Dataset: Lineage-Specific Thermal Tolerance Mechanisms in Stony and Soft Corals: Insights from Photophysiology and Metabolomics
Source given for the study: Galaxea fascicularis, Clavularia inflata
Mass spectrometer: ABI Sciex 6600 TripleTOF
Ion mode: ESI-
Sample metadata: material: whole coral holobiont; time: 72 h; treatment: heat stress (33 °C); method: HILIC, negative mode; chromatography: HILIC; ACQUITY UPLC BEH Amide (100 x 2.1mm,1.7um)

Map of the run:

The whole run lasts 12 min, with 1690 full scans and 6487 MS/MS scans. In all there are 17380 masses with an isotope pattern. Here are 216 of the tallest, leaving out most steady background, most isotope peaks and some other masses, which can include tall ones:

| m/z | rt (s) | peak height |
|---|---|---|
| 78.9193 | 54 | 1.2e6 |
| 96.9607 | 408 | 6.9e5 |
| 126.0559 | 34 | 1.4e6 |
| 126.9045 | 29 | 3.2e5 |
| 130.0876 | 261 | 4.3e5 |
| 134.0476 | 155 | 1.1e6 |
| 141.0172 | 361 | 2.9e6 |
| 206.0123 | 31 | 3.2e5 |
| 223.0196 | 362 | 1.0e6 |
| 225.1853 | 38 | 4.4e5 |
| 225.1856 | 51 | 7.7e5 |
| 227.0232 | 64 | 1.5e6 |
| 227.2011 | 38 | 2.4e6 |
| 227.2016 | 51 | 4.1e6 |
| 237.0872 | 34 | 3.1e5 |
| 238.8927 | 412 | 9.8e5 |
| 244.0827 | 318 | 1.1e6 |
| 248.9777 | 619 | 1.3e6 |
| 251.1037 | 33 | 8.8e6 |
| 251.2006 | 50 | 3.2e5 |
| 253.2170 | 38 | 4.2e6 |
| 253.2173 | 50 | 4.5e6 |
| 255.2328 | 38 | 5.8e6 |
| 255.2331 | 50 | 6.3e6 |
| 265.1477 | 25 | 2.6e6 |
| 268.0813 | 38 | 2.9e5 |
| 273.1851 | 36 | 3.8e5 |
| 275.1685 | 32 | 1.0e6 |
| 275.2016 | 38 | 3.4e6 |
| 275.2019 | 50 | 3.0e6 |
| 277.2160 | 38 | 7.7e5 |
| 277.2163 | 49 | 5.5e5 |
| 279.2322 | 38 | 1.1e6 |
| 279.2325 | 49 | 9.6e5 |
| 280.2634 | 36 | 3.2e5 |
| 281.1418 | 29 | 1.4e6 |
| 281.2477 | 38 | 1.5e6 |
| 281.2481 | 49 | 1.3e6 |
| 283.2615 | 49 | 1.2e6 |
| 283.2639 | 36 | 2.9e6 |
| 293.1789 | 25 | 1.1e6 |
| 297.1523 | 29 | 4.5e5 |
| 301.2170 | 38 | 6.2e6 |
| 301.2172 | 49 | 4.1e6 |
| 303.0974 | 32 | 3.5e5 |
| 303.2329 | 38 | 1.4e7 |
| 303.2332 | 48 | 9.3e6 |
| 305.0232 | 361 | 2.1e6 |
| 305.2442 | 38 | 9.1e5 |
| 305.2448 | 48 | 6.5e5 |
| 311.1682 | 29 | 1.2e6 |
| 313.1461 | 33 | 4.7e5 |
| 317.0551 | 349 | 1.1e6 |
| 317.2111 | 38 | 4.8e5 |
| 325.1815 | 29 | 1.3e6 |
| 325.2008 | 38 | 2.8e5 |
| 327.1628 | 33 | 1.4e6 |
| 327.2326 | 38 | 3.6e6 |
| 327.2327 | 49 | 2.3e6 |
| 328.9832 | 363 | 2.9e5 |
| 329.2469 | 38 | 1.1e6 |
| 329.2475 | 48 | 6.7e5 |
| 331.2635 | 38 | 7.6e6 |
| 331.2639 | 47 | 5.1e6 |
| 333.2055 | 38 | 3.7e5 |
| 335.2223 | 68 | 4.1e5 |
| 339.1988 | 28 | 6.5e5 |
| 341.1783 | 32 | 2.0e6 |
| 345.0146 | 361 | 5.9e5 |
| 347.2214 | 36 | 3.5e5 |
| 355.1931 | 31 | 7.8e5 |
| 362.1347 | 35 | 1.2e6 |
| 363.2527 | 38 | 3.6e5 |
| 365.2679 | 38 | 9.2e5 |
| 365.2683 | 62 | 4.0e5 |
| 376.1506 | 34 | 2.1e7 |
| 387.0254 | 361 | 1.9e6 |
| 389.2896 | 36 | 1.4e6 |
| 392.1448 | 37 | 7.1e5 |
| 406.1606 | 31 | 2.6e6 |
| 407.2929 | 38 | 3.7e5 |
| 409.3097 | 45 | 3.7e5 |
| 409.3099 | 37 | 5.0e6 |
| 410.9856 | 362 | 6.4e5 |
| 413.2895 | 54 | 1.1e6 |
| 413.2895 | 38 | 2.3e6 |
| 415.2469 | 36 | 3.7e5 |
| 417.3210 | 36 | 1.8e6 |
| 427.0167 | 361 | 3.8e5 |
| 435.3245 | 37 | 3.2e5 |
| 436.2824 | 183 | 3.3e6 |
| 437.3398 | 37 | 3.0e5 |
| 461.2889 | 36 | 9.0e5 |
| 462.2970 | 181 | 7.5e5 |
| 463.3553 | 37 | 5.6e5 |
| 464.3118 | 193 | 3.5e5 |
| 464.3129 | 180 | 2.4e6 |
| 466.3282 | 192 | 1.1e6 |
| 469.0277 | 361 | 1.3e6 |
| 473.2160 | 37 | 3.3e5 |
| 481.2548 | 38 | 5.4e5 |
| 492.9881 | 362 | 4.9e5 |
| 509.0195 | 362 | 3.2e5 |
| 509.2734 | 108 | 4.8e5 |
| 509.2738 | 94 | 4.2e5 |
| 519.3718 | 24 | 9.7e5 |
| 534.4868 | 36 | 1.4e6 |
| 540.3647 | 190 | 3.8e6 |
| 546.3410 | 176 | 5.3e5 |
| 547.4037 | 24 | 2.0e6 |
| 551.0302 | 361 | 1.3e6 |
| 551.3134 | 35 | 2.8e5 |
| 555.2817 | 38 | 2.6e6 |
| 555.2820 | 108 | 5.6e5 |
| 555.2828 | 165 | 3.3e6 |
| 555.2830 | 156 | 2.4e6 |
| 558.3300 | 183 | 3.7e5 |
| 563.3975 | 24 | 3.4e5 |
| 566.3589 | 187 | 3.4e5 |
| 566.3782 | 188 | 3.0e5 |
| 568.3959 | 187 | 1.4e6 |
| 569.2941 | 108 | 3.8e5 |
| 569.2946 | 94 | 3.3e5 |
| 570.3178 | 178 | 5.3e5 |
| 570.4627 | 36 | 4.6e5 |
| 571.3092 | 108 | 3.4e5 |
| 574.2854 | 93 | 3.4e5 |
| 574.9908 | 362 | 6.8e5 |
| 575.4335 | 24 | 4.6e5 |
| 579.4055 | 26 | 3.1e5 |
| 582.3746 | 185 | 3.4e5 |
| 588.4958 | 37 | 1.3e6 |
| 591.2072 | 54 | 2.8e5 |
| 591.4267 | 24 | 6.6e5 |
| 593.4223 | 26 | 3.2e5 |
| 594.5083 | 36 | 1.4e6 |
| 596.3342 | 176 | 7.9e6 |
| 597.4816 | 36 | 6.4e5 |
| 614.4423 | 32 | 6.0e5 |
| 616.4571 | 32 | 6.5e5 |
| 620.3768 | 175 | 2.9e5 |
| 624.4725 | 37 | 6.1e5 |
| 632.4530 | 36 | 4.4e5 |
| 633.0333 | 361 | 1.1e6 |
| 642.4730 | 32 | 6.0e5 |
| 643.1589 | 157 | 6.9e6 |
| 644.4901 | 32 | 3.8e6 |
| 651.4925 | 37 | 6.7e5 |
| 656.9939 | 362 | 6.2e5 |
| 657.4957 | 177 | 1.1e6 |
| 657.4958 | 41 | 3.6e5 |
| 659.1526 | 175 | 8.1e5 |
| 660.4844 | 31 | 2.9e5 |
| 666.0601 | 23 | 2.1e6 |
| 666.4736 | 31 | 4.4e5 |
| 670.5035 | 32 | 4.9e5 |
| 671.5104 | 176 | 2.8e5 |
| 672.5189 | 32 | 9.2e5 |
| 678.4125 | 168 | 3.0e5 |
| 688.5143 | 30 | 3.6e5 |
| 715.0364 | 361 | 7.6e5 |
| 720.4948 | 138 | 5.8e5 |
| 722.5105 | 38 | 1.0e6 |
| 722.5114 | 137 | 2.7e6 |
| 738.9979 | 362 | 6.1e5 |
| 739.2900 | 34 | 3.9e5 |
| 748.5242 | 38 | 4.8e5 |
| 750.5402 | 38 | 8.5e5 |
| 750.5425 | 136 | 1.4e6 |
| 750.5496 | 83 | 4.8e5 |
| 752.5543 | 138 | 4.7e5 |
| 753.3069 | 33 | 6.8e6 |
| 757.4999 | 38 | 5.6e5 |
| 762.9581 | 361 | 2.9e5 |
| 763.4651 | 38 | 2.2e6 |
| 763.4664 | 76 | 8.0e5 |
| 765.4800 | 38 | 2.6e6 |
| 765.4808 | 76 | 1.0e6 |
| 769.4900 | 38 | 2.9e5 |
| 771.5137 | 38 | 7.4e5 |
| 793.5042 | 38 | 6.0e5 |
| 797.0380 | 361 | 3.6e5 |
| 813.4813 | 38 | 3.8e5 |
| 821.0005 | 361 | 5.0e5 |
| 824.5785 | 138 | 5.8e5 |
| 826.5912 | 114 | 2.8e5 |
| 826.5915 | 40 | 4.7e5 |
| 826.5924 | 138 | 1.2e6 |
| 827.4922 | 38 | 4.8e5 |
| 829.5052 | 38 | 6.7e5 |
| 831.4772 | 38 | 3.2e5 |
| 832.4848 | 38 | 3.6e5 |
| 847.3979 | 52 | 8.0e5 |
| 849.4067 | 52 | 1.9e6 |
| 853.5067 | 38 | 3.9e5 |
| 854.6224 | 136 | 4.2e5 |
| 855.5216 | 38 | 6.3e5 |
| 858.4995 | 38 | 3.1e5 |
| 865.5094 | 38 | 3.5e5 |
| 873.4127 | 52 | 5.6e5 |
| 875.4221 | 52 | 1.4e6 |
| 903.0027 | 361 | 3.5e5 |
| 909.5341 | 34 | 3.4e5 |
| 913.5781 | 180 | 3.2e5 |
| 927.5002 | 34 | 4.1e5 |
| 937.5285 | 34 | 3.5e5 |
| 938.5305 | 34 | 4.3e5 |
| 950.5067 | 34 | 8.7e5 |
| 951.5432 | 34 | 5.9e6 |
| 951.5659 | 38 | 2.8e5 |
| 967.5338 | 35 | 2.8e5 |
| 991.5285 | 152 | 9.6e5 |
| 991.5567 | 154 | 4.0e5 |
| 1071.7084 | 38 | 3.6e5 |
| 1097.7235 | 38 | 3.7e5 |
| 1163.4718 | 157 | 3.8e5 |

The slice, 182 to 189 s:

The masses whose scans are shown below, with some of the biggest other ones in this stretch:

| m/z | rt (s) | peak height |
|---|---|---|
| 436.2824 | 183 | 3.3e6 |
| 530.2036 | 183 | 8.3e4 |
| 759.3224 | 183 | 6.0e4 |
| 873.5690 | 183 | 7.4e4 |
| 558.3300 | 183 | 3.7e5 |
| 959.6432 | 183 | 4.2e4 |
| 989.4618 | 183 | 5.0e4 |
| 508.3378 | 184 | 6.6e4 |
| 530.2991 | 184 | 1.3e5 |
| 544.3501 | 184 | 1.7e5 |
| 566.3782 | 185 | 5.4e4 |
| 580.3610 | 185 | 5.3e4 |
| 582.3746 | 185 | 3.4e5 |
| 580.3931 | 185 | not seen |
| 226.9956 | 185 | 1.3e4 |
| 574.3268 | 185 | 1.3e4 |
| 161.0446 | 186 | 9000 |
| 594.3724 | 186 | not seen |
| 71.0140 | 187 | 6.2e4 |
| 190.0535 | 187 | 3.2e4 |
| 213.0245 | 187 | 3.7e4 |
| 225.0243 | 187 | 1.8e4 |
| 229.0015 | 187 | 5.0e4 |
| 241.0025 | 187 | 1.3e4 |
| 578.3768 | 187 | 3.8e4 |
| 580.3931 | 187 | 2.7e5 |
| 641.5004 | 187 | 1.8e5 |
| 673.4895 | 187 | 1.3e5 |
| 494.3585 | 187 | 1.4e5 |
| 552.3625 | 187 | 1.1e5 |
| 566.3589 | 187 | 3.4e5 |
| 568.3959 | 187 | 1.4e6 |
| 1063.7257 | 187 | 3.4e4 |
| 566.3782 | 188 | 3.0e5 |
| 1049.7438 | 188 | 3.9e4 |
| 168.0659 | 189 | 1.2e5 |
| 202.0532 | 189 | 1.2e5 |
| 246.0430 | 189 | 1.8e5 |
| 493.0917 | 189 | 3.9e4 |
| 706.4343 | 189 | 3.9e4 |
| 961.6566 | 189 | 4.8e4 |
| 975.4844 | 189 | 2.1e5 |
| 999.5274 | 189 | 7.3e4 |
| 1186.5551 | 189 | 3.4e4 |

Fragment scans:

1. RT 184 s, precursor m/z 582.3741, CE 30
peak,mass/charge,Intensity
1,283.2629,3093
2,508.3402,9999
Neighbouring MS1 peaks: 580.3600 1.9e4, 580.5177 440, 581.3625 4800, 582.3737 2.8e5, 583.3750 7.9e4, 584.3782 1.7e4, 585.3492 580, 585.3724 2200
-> Likely the lipid LPC 18:0 (C26H54NO7P, [M+CH3COO]-). Estimated probability 0.80.
Fragment ions:
- m/z 283.2629 C18H35O2-
- m/z 508.3402 C25H51NO7P-

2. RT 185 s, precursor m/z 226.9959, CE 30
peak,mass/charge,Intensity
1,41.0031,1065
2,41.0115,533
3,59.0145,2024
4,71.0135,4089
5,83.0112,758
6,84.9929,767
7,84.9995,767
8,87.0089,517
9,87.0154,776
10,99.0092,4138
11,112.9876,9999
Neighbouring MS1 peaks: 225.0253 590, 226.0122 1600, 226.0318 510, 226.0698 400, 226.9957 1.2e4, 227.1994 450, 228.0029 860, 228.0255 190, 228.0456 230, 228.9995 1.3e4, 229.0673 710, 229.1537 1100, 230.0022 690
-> Formula candidates: C5H8O8P-, score 0.76. Top candidate: [M-H]- of C5H9O8P. Assuming C5H8O8P-: fragments: 112.9876 C4HO4-, 99.0092 C4H3O3-, 87.0089 C3H3O3-, 84.9929 C3HO3-, 71.0135 C3H3O2-, 59.0145 C2H3O2-, 41.0031 C2HO-. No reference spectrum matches.

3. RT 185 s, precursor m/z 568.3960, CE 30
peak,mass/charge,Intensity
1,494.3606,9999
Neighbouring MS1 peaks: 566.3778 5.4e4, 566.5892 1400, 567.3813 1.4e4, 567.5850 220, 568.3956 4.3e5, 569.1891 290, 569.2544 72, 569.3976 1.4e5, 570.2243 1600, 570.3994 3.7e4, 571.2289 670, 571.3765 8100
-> C28H59NO8P-; most likely C26H56NO6P as [M+CH3COO]-. No structure assigned. Estimated probability 0.82. Likely class: Glycerophospholipids.
Fragment ions:
- m/z 494.3606 C25H53NO6P-

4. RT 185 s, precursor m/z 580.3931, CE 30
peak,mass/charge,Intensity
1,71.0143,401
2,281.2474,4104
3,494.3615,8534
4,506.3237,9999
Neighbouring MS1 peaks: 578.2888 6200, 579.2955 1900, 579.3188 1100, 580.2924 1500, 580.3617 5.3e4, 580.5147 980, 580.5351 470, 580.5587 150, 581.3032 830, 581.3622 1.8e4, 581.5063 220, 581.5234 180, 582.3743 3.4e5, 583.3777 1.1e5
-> Formula candidates: C29H59NO8P-, score 0.35. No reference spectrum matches.

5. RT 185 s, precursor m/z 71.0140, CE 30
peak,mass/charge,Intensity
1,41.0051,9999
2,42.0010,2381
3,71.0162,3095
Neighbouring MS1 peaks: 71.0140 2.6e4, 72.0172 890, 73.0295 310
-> Composition C3H3O2-; not identified further. Possibly formed in the source. Estimated probability 0.95.
Fragment ions:
- m/z 41.0051 C2HO-

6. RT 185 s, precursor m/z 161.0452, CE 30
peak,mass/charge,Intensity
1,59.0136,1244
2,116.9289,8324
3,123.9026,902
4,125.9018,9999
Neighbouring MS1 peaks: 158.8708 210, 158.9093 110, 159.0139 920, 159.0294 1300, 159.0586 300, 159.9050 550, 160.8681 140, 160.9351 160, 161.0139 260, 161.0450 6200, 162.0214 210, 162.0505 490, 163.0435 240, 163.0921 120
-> Ion formula probably C6H9O5-. This ion alone may not settle the call. Much of the strong signal is not assigned to this ion.

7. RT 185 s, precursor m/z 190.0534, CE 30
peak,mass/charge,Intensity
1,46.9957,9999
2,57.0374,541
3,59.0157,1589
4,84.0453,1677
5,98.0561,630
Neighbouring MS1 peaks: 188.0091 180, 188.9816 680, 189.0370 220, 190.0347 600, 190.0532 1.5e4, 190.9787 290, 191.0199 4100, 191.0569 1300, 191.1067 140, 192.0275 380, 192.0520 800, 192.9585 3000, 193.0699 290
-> Tentatively N-acetyl-dl-methionine, CSCCC(NC(C)=O)C(=O)O (C7H13NO3S, [M-H]-). Estimated probability 0.69. Likely class: Carboxylic acids and derivatives.
Fragment ions:
- m/z 46.9957 CH3S-
- m/z 84.0453 C4H6NO-
Chance of each structure for C7H13NO3S [M-H]-:
- N-acetyl-dl-methionine, CSCCC(NC(C)=O)C(=O)O, p=0.69
- something else, p=0.31

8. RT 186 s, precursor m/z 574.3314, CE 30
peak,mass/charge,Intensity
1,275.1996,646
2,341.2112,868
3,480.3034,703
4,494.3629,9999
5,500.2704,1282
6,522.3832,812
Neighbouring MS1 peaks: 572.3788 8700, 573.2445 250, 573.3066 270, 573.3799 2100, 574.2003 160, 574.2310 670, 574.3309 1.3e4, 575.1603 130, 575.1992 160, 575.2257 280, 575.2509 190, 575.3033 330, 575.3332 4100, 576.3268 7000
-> Neutral losses: HPO3 to 494.3629. Formula candidates: C25H53NO11P-, score 0.12. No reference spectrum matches.

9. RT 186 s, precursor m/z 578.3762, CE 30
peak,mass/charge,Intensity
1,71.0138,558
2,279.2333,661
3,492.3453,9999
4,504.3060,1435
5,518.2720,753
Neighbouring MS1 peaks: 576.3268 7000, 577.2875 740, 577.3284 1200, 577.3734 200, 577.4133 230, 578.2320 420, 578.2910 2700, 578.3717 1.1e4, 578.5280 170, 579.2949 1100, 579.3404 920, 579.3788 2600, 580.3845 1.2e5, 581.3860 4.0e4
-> C29H57NO8P-; most likely C29H58NO8P as [M-H]-. No structure assigned. Estimated probability 0.73.
Fragment ions:
- m/z 71.0138 C3H3O2-
- m/z 279.2333 C18H31O2-
- m/z 492.3453 C25H51NO6P-
- m/z 504.3060 C25H47NO7P-

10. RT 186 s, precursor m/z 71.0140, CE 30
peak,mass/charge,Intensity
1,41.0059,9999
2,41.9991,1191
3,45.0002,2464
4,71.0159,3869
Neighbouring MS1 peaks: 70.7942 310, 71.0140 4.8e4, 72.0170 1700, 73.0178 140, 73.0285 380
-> Composition C3H3O2-; not identified further. Possibly formed in the source.

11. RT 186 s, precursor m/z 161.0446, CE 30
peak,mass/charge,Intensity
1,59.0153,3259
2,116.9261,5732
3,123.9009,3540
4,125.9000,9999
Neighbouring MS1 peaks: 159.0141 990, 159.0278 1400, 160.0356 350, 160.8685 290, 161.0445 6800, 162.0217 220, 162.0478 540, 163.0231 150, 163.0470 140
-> Ion formula probably C6H9O5-. This ion alone may not settle the call. Much of the strong signal is not assigned to this ion.

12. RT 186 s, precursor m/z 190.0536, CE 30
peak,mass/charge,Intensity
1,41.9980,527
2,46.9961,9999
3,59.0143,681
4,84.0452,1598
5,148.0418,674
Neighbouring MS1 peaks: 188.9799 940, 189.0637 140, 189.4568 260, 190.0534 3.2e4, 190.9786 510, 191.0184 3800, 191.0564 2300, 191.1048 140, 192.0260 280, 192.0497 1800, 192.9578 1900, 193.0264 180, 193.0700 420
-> Tentatively N-acetyl-dl-methionine, CSCCC(NC(C)=O)C(=O)O (C7H13NO3S, [M-H]-). Estimated probability 0.69. Likely class: Carboxylic acids and derivatives.
Fragment ions:
- m/z 41.9980 CNO-
- m/z 46.9961 CH3S-
- m/z 59.0143 C2H3O2-
- m/z 84.0452 C4H6NO-
- m/z 148.0418 C5H10NO2S-
Chance of each structure for C7H13NO3S [M-H]-:
- N-acetyl-dl-methionine, CSCCC(NC(C)=O)C(=O)O, p=0.69
- something else, p=0.31

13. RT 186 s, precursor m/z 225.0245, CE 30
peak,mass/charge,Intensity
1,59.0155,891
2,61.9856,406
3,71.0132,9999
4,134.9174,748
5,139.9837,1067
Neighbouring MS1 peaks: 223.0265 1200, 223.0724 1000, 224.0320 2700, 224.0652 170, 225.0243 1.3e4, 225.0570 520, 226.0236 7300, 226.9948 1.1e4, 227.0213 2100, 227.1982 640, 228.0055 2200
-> Low-mass fragments fit 71.0132 C3H3O2-, 59.0155 C2H3O2-. No confident formula. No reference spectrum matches.

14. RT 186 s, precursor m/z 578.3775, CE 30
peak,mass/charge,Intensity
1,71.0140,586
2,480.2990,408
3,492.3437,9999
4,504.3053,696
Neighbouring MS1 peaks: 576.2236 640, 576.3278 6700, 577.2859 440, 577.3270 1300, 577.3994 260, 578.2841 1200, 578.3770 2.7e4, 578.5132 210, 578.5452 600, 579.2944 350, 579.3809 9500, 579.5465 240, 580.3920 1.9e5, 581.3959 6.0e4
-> C29H57NO8P-; most likely C29H58NO8P as [M-H]-. No structure assigned. Estimated probability 0.73. Likely class: Glycerophospholipids.
Fragment ions:
- m/z 71.0140 C3H3O2-
- m/z 492.3437 C25H51NO6P-
- m/z 504.3053 C25H47NO7P-

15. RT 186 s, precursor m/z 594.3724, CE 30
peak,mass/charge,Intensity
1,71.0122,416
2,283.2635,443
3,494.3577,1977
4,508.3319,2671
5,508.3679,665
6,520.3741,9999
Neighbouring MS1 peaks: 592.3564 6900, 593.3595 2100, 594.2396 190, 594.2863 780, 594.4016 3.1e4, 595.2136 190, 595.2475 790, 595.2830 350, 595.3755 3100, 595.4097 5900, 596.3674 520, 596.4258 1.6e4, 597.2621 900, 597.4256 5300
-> Neutral losses: C2H2O3 to 520.3741. Formula candidates: C29H57NO9P-, score 0.17. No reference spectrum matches.

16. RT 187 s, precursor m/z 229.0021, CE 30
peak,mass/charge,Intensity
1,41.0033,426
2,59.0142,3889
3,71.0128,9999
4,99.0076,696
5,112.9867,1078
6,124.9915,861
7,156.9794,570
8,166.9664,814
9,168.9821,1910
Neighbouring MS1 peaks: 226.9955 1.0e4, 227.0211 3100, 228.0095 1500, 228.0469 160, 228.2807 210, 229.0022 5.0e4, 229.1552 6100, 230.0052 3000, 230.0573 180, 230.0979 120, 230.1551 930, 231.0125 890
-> Neutral losses: C2H4O2 to 168.9821. Formula candidates: C5H9O8S-, score 0.82. Assuming C5H9O8S-: peaks explained: 168.9821 C3H5O6S-, 166.9664 C3H3O6S-, 124.9915 C2H5O4S-, 112.9867 C4HO4-, 99.0076 C4H3O3-, 71.0128 C3H3O2-, 59.0142 C2H3O2-, 41.0033 C2HO-. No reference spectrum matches.

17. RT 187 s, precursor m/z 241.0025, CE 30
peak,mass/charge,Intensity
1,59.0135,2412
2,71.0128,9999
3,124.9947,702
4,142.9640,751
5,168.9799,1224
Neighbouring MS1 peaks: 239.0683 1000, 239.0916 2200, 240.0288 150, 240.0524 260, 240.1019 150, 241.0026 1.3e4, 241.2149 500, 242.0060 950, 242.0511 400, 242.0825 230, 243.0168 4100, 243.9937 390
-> Ion formula probably C6H9O8S-. This ion alone may not settle the call. Estimated probability 0.66.
Fragment ions:
- m/z 59.0135 C2H3O2-
- m/z 71.0128 C3H3O2-
- m/z 142.9640 CH3O6S-
- m/z 168.9799 C3H5O6S-

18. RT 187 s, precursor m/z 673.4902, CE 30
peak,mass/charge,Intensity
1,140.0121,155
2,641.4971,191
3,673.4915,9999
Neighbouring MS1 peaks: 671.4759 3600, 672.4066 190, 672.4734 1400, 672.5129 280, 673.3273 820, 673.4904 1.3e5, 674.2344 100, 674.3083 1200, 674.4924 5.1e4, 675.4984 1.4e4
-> Ion formula probably C36H70N2O7P-.

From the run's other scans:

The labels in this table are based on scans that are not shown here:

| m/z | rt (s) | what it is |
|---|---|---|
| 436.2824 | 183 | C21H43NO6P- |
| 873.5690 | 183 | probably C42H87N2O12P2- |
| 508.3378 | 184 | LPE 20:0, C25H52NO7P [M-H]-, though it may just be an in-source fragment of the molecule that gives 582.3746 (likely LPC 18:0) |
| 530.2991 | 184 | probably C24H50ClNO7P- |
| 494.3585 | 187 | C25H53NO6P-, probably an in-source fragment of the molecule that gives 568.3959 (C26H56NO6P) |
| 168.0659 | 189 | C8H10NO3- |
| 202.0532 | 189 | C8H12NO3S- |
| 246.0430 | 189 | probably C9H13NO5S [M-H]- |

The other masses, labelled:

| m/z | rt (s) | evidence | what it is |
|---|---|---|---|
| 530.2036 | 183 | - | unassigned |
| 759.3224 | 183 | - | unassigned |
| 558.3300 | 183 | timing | probably [M+Cl]- of the molecule that gives 582.3746 (likely LPC 18:0) |
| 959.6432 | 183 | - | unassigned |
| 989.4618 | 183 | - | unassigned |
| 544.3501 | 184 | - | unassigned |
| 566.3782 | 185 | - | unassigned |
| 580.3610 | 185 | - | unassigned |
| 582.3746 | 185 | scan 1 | likely LPC 18:0, C26H54NO7P [M+CH3COO]- |
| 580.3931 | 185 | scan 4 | unassigned |
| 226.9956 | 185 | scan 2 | unassigned |
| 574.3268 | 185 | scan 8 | unassigned |
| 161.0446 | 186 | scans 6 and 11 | tentatively C6H9O5- (the spectrum may be mixed) |
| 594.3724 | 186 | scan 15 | unassigned |
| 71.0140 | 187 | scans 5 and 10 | probably C3H3O2- |
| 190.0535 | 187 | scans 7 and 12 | tentatively N-acetyl-dl-methionine, C7H13NO3S [M-H]- |
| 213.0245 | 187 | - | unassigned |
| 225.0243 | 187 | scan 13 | unassigned |
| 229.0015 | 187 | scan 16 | unassigned |
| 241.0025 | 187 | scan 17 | tentatively C6H9O8S- |
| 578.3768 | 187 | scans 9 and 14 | probably C29H58NO8P [M-H]- |
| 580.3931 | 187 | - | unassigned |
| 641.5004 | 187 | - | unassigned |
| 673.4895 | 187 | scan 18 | tentatively C36H70N2O7P- |
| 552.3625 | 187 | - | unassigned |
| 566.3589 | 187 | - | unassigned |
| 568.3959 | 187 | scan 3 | probably C26H56NO6P [M+CH3COO]- |
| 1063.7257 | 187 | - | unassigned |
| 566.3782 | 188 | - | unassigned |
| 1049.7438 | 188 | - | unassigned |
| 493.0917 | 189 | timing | probably [2M-H]- of the molecule that gives 246.0430 (C9H13NO5S) |
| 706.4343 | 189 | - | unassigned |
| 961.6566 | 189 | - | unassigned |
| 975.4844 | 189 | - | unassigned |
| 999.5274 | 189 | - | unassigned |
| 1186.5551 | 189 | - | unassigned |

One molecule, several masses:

- At 185 s, 2 masses probably come from one molecule, likely LPC 18:0 (C26H54NO7P): 582.3746 [M+CH3COO]- and 558.3300 [M+Cl]-.
- At 187 s, 2 masses probably come from one molecule, C26H56NO6P: 568.3959 [M+CH3COO]- and 494.3585 fragment.
- At 189 s, 2 masses probably come from one molecule, C9H13NO5S: 246.0430 [M-H]- and 493.0917 [2M-H]-.